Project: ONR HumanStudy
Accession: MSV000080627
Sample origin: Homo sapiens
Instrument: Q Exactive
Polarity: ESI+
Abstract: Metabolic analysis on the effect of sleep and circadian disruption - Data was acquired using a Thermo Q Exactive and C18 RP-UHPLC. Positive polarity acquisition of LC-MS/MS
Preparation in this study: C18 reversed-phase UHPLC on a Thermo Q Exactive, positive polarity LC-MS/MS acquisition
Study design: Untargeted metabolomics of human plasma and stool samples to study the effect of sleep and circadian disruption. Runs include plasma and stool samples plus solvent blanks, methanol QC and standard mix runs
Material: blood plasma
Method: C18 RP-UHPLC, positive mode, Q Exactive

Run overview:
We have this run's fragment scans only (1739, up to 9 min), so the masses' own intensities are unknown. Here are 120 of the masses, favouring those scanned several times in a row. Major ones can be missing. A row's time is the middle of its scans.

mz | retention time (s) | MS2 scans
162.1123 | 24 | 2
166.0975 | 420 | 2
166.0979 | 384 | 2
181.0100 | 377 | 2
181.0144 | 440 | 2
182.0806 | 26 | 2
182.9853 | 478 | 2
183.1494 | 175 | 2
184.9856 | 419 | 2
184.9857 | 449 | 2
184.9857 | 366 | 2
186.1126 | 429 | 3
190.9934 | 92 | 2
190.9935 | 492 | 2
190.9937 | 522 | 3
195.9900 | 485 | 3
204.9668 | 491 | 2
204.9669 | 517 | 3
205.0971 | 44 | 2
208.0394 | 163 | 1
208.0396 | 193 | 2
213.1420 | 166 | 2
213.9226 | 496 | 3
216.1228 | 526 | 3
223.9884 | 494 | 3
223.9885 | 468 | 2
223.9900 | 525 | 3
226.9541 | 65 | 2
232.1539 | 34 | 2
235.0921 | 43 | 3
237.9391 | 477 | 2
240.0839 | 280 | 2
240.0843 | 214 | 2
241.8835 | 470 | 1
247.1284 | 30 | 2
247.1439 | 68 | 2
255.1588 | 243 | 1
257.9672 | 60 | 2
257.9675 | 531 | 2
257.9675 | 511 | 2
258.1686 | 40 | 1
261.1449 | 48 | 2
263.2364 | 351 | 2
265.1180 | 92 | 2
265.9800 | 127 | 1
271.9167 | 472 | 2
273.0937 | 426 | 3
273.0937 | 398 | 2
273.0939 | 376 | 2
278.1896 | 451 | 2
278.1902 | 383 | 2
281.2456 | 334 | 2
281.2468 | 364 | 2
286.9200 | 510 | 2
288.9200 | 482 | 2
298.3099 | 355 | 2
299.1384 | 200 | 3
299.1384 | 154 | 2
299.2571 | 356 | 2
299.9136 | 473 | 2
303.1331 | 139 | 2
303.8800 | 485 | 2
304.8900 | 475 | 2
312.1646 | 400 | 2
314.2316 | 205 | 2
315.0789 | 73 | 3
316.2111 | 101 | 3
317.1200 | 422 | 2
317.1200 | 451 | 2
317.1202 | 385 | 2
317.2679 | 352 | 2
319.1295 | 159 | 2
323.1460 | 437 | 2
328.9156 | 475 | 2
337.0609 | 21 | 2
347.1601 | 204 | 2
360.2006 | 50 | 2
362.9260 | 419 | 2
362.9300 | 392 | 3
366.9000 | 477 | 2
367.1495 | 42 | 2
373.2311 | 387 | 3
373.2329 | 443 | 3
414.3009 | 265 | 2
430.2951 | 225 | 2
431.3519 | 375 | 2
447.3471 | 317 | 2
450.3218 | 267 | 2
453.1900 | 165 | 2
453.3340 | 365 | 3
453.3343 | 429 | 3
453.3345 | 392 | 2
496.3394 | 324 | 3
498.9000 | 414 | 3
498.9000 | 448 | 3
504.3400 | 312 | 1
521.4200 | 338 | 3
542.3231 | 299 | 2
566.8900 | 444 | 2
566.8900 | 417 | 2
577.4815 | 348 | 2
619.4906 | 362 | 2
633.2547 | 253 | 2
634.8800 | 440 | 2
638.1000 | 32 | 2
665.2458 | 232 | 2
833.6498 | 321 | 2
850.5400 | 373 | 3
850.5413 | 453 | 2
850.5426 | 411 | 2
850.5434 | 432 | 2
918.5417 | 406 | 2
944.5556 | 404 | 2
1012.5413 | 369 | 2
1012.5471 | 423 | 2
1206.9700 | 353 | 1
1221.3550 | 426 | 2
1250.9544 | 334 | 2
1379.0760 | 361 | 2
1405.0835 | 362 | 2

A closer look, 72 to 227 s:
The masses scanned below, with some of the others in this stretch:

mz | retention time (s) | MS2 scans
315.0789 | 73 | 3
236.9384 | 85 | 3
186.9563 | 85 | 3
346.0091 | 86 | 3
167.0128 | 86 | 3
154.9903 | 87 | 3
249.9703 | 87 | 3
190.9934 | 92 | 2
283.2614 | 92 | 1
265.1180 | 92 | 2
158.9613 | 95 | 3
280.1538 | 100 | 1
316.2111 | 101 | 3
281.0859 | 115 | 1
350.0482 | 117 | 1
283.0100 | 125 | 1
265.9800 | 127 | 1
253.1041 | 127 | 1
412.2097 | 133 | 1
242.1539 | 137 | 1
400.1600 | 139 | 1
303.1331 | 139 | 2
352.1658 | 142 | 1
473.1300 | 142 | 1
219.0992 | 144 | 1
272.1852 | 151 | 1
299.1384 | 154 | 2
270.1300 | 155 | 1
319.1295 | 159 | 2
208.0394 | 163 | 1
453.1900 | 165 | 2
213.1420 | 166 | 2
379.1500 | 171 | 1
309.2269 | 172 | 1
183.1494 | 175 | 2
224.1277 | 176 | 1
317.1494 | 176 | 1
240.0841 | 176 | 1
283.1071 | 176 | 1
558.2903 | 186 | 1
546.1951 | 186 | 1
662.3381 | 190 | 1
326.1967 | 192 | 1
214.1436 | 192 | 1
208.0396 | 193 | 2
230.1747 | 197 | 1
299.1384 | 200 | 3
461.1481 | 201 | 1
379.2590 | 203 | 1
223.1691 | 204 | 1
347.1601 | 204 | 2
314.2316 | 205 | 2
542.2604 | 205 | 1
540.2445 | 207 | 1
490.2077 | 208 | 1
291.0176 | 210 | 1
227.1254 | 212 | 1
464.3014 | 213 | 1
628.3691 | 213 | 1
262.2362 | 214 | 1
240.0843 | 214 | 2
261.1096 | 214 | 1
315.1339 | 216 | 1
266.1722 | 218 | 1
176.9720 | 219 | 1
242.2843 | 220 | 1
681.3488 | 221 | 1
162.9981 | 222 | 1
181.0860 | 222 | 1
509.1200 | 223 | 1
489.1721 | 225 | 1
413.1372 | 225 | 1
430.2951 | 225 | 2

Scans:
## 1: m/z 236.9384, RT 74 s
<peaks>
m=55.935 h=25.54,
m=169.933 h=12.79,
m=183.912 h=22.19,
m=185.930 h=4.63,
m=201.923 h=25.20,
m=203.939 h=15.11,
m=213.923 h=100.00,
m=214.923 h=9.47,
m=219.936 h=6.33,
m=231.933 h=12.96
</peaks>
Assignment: Reads as inorganic or metal-containing ion. (p = 0.80)

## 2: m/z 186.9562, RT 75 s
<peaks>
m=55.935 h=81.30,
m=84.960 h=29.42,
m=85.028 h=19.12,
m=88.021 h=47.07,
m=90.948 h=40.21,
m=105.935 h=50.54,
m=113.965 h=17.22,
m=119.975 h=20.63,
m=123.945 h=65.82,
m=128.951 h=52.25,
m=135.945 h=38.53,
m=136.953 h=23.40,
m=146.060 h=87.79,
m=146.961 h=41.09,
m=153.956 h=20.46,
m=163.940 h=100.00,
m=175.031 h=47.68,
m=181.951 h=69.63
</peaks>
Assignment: Reads as inorganic or metal-containing ion. (p = 0.80)

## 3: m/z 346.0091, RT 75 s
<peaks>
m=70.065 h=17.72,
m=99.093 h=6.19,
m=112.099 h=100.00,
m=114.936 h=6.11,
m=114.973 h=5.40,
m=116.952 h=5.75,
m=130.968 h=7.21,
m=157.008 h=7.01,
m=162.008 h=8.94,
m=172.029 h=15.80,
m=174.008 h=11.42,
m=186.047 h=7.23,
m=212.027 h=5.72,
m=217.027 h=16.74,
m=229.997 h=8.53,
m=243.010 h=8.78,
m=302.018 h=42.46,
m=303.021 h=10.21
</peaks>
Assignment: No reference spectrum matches. No formula scored well. Mass differences fit CO2 to 302.018. Low-mass fragments fit 99.093 C5H11N2+, 70.065 C4H8N+. Often a marker: 70.065 (proline immonium); isomers are possible.

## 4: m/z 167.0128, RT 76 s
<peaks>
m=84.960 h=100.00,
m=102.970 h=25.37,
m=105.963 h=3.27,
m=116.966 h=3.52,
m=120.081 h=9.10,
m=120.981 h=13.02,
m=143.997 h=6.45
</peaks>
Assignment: Reads as inorganic or metal-containing ion. (p = 0.80)

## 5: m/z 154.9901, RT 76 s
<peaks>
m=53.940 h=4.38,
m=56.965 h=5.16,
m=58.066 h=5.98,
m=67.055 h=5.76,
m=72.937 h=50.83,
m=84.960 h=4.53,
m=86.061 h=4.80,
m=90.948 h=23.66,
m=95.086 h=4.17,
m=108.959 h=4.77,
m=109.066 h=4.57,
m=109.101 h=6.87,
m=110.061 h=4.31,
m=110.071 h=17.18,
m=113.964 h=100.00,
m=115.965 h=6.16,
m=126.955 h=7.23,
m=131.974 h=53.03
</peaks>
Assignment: Reads as inorganic or metal-containing ion. (p = 0.80)

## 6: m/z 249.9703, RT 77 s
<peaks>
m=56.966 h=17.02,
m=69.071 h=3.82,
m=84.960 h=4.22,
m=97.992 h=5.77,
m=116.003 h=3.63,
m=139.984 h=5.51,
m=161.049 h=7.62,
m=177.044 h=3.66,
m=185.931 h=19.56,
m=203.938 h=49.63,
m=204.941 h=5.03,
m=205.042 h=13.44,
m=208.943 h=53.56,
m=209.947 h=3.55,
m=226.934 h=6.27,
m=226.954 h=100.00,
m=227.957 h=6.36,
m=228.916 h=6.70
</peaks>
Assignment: Reads as inorganic or metal-containing ion. (p = 0.80)

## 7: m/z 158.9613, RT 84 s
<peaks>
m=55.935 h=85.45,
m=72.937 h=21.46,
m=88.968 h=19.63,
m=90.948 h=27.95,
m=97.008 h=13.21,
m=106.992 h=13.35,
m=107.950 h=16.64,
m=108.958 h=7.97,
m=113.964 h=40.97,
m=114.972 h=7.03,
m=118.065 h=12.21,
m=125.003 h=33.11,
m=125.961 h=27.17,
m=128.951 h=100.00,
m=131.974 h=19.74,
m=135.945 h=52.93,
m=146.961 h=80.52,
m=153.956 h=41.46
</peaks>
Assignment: Reads as salt cluster ion. (p = 0.80)

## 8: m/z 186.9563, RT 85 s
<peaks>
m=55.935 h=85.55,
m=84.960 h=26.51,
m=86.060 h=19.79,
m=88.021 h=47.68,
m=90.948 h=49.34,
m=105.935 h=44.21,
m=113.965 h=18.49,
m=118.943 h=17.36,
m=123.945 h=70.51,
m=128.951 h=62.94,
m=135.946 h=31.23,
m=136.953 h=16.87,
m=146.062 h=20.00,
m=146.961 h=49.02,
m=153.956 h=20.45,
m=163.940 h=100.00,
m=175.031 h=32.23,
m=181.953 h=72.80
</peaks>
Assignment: Reads as inorganic or metal-containing ion. (p = 0.80)

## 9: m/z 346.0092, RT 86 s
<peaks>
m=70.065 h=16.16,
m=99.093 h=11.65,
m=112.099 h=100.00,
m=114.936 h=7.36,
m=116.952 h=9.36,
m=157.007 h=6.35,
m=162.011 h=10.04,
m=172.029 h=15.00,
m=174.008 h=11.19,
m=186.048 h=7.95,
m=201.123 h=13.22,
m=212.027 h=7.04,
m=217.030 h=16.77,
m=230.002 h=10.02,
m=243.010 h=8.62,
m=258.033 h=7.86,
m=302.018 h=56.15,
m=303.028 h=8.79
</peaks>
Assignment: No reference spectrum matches. No formula scored well. Mass differences fit CO2 to 302.018. Low-mass fragments fit 99.093 C5H11N2+, 70.065 C4H8N+. Often a marker: 70.065 (proline immonium); isomers are possible.

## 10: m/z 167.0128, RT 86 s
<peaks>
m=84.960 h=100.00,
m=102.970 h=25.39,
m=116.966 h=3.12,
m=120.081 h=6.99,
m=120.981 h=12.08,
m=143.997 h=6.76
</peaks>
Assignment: Reads as inorganic or metal-containing ion. (p = 0.80)

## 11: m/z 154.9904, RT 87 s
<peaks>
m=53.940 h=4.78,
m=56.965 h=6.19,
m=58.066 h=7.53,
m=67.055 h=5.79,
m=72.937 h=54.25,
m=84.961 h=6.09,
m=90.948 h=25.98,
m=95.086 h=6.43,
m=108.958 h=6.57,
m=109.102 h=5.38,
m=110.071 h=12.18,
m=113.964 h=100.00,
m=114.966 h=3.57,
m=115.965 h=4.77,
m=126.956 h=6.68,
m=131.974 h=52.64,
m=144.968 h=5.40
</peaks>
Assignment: Reads as inorganic or metal-containing ion. (p = 0.80)

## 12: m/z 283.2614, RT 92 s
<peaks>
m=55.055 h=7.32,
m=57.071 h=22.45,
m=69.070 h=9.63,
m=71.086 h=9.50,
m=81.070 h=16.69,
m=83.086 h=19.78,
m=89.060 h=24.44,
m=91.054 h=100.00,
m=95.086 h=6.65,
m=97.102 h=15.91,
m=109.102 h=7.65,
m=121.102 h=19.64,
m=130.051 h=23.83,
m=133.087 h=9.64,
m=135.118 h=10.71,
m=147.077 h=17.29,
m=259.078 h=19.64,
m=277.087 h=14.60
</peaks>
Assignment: The ion is C18H35O2+. (p = 1.00).
Annotated peaks:
55.055 = C4H7+
57.071 = C4H9+
69.070 = C5H9+
71.086 = C5H11+
81.070 = C6H9+
83.086 = C6H11+
91.054 = C7H7+
95.086 = C7H11+ (loss of C11H24O2)
97.102 = C7H13+ (loss of C11H22O2)
109.102 = C8H13+ (loss of C10H22O2)

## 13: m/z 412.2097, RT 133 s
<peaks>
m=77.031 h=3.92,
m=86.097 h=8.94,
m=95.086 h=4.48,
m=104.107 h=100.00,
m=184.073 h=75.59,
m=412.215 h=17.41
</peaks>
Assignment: Ion C17H35NO8P+, likely [M+H]+ of C17H34NO8P; structure open. (p = 0.96). Class: Glycerophospholipids.
Annotated peaks:
86.097 = C5H12N+
95.086 = C7H11+
104.107 = C5H14NO+
184.073 = C5H15NO4P+

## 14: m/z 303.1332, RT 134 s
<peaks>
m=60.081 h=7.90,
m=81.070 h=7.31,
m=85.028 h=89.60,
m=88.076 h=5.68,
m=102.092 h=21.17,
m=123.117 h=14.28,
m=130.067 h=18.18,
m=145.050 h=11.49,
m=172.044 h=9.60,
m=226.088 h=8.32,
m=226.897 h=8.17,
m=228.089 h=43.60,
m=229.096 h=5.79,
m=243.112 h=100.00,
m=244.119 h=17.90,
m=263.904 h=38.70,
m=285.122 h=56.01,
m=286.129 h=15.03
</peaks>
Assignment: Formula C16H18N2O4 ([M+H]+), rings plus double bonds: 9. No structure assigned.
Annotated peaks:
60.081 = C3H10N+
81.070 = C6H9+
85.028 = C4H5O2+
88.076 = C4H10NO+
102.092 = C5H12NO+
123.117 = C9H15+ (loss of C7H4N2O4)
145.050 = C6H9O4+ (loss of C10H10N2)
228.089 = C13H12N2O2+•
229.096 = C13H13N2O2+ (loss of C3H6O2)
243.112 = C14H15N2O2+ (loss of C2H4O2)
244.119 = C14H16N2O2+•
285.122 = C16H17N2O3+ (loss of H2O)

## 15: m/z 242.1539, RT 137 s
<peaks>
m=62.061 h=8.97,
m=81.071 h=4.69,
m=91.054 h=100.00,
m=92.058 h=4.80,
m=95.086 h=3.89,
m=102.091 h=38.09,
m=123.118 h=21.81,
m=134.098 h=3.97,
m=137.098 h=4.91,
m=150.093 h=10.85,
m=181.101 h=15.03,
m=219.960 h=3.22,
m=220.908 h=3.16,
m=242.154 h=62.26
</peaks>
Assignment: The ion is C16H20NO+. (p = 1.00). Class: Benzene and substituted derivatives.
Annotated peaks:
62.061 = C2H8NO+ (loss of C14H12)
81.071 = C6H9+ (loss of C10H11NO)
91.054 = C7H7+ (loss of C9H13NO)
102.091 = C5H12NO+ (loss of C11H8)
181.101 = C14H13+ (loss of C2H7NO)
242.154 = C16H20NO+ (precursor)

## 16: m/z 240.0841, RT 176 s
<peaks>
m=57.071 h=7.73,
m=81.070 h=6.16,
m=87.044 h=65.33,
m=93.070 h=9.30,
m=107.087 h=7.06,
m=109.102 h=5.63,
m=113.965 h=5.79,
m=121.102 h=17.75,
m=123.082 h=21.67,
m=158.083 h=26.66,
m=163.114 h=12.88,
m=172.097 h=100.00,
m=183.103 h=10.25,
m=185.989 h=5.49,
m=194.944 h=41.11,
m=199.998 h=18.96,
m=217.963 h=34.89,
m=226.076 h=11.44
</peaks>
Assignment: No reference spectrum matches. No formula scored well. Low-mass fragments fit 87.044 C4H7O2+, 81.070 C6H9+, 57.071 C4H9+.

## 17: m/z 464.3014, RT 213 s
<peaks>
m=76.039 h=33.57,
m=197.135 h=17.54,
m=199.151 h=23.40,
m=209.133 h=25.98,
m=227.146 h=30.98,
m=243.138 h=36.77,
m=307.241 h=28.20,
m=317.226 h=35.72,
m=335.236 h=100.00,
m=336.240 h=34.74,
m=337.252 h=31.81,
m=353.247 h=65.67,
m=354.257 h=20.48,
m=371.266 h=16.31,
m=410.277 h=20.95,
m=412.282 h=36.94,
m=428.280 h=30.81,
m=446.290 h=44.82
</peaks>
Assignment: Ion C26H42NO6+, likely [M+H]+ of C26H41NO6; structure open. (p = 0.90). Class: Steroids and steroid derivatives.
Structure candidates for C26H41NO6 [M+H]+, most likely first:
7-oxo-glycodeoxycholate, CC(CCC(=O)NCC(=O)O)C1CCC2C3C(=O)CC4CC(O)CCC4(C)C3CC(O)C12C, p=0.50
something else, p=0.50
Annotated peaks:
76.039 = C2H6NO2+
209.133 = C16H17+
243.138 = C16H19O2+
307.241 = C23H31+
317.226 = C24H29+
335.236 = C24H31O+
337.252 = C24H33O+
353.247 = C24H33O2+
354.257 = C24H34O2+•
428.280 = C26H38NO4+ (loss of 2 H2O)
446.290 = C26H40NO5+ (loss of H2O)

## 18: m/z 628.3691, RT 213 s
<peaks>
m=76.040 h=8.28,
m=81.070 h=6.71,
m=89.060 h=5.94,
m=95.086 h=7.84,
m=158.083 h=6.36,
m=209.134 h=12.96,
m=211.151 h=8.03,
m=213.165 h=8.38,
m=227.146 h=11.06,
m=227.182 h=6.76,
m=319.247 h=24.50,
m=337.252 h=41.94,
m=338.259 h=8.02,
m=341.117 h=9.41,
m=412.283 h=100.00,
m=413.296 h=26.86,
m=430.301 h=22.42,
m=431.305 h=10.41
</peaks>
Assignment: Ion C32H54NO11+, likely [M+H]+ of C32H53NO11; structure open. (p = 0.94). Class: Steroids and steroid derivatives.
Structure candidates for C32H53NO11 [M+H]+, most likely first:
CC(CCC(=O)NCC(=O)O)C1CCC2C3C(O)CC4CC(OC5OC(CO)C(O)C(O)C5O)CCC4(C)C3CC(O)C12C (in silico), p=0.15
CC(CCC(=O)NCC(=O)O)C1CCC2C3C(OC4OC(CO)C(O)C(O)C4O)CC4CC(O)CCC4(C)C3CC(O)C12C (in silico), p=0.03
something else, p=0.82
Annotated peaks:
76.040 = C2H6NO2+
81.070 = C6H9+
89.060 = C4H9O2+
95.086 = C7H11+
319.247 = C17H35O5+
337.252 = C24H33O+
341.117 = C23H17O3+
412.283 = C23H40O6+•

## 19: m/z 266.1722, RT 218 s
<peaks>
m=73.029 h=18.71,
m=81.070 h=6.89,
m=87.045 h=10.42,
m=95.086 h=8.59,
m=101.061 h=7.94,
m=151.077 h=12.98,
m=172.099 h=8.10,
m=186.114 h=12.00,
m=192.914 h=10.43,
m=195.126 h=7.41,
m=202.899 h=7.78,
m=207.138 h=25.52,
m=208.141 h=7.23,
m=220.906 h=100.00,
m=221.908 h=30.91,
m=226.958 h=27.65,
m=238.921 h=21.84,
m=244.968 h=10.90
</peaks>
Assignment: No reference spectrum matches. No formula scored well. Low-mass fragments fit 101.061 C5H9O2+, 95.086 C7H11+, 87.045 C4H7O2+, 81.070 C6H9+, 73.029 C3H5O2+.

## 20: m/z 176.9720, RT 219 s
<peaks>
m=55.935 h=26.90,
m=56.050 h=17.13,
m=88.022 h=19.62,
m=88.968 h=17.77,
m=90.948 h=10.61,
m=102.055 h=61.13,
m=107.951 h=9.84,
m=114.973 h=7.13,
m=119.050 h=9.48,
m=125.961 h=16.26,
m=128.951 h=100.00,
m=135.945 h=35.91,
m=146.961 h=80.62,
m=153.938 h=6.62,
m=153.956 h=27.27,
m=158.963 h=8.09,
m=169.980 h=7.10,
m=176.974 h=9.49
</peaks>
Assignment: Reads as inorganic or metal-containing ion. (p = 0.80)

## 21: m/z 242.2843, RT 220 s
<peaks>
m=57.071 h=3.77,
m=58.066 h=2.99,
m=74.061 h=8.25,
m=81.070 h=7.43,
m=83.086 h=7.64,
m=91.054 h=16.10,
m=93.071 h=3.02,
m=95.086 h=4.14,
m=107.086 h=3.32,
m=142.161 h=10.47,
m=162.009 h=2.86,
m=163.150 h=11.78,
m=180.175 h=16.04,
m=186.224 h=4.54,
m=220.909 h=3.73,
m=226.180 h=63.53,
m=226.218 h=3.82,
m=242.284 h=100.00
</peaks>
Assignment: The ion is C16H36N+. A better scan would help confirm this.

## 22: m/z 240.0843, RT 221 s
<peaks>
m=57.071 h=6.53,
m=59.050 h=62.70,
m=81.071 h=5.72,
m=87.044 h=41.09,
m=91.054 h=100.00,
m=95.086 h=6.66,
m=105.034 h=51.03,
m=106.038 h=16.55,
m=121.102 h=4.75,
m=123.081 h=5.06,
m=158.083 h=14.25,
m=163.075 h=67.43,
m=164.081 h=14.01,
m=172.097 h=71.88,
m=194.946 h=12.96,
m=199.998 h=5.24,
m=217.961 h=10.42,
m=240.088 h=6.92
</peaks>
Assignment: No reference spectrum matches. No formula scored well. Low-mass fragments fit 87.044 C4H7O2+, 81.071 C6H9+, 59.050 C3H7O+, 57.071 C4H9+.

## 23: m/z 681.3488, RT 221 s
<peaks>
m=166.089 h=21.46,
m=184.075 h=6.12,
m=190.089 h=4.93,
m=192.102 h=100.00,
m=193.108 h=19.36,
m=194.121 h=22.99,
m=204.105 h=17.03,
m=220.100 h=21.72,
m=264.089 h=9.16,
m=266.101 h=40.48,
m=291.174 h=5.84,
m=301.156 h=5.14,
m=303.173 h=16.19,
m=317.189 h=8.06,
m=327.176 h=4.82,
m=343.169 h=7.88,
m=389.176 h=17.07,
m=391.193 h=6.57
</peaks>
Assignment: Level 4: C38H42F2N8O2 | [M+H]+.
Annotated peaks:
190.089 = C6H10F2N5+
192.102 = C11H14NO2+
194.121 = C6H14F2N5+
204.105 = C7H12F2N5+
266.101 = C12H10N8+•

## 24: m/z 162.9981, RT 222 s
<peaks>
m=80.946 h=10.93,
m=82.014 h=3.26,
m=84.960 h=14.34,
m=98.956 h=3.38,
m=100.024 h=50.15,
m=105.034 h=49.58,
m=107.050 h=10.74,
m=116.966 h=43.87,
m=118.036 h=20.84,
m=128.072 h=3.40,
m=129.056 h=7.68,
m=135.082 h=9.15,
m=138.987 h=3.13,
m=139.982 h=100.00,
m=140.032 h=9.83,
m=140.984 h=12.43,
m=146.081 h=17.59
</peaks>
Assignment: Reads as inorganic or metal-containing ion. A better scan would help confirm this. (p = 0.77)

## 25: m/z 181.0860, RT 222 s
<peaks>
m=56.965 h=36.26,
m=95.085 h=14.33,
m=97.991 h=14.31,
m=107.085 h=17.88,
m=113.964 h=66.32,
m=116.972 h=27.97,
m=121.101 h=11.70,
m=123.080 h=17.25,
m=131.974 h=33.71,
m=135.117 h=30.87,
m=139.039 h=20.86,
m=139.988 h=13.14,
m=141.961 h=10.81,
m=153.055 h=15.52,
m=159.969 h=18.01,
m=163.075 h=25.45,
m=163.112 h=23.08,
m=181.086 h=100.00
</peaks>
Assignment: The ion is C10H13O3+.

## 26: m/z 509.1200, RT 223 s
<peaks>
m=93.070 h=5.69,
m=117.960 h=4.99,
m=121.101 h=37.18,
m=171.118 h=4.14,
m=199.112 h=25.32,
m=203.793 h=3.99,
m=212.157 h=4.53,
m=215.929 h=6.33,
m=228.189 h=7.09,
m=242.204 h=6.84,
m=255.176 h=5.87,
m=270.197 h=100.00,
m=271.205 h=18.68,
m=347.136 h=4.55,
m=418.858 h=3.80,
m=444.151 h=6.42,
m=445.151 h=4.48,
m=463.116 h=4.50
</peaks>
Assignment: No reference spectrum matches. No formula scored well. Low-mass fragments fit 121.101 C9H13+, 93.070 C7H9+.

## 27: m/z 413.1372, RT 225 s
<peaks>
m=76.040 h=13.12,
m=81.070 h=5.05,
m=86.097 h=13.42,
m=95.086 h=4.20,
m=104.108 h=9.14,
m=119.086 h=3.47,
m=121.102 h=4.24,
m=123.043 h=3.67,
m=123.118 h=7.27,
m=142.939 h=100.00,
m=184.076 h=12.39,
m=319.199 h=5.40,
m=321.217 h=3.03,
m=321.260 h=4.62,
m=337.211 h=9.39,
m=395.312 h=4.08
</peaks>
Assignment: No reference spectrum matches. No formula scored well. Low-mass fragments fit 123.118 C9H15+, 86.097 C5H12N+, 81.070 C6H9+, 76.040 C2H6NO2+.

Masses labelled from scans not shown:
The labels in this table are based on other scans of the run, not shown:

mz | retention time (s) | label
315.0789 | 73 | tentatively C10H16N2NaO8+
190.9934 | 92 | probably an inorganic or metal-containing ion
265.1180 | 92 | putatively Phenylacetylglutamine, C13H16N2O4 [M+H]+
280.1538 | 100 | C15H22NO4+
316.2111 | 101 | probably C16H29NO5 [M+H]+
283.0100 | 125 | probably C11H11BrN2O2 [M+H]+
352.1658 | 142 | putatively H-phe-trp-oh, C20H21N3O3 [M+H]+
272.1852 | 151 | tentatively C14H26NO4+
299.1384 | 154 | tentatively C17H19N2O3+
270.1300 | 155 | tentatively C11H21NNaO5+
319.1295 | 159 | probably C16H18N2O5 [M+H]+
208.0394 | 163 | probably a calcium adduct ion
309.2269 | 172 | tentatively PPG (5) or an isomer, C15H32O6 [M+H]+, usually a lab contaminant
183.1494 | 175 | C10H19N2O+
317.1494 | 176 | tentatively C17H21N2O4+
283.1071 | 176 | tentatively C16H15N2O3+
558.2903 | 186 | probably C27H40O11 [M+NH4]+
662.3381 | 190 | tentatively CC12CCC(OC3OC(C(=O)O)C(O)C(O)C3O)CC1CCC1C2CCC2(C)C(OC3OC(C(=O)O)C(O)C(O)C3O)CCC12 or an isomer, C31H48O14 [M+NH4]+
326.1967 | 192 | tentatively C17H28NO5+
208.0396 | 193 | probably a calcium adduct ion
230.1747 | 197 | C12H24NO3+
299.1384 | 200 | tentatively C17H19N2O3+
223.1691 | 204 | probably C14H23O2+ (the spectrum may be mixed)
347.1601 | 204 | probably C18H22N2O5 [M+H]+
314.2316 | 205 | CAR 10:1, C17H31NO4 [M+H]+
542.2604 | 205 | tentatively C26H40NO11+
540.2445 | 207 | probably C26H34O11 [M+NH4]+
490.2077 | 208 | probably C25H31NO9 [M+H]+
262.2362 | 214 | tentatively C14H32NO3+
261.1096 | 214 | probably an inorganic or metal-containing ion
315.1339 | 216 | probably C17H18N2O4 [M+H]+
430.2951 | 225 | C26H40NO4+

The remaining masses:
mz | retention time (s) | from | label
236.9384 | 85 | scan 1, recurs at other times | probably an inorganic or metal-containing ion (perhaps background, or a peak's tail)
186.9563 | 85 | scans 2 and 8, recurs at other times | probably an inorganic or metal-containing ion (perhaps background, or a peak's tail)
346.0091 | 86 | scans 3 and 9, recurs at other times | unlabelled (perhaps background, or a peak's tail)
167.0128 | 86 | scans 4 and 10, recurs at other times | probably an inorganic or metal-containing ion (perhaps background, or a peak's tail)
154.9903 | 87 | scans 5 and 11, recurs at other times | probably an inorganic or metal-containing ion (perhaps background, or a peak's tail)
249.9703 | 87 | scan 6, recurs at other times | probably an inorganic or metal-containing ion (perhaps background, or a peak's tail)
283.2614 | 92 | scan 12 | C18H35O2+
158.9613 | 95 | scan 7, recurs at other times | probably a salt cluster ion (perhaps background, or a peak's tail)
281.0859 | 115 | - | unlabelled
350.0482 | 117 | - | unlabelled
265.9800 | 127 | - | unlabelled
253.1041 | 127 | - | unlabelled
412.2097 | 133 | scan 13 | probably C17H34NO8P [M+H]+
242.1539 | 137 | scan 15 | C16H20NO+
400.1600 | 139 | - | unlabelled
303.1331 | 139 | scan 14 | probably C16H18N2O4 [M+H]+
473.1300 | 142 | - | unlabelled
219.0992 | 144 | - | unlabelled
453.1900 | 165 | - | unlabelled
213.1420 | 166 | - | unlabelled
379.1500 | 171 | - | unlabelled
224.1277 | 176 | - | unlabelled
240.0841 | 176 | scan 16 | unlabelled
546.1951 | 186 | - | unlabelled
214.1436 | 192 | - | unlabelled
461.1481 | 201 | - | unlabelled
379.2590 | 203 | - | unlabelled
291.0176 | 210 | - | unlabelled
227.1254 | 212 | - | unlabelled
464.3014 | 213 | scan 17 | probably C26H41NO6 [M+H]+
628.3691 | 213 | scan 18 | probably C32H53NO11 [M+H]+
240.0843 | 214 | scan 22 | unlabelled
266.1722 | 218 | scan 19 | unlabelled
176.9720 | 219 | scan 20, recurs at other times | probably an inorganic or metal-containing ion (perhaps background, or a peak's tail)
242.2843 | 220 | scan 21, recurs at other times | probably C16H36N+ (perhaps background, or a peak's tail)
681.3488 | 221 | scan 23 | probably C38H42F2N8O2 [M+H]+
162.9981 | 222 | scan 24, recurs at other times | probably an inorganic or metal-containing ion (perhaps background, or a peak's tail)
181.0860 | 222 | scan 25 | probably C10H13O3+
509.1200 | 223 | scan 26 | unlabelled
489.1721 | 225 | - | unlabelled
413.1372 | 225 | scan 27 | unlabelled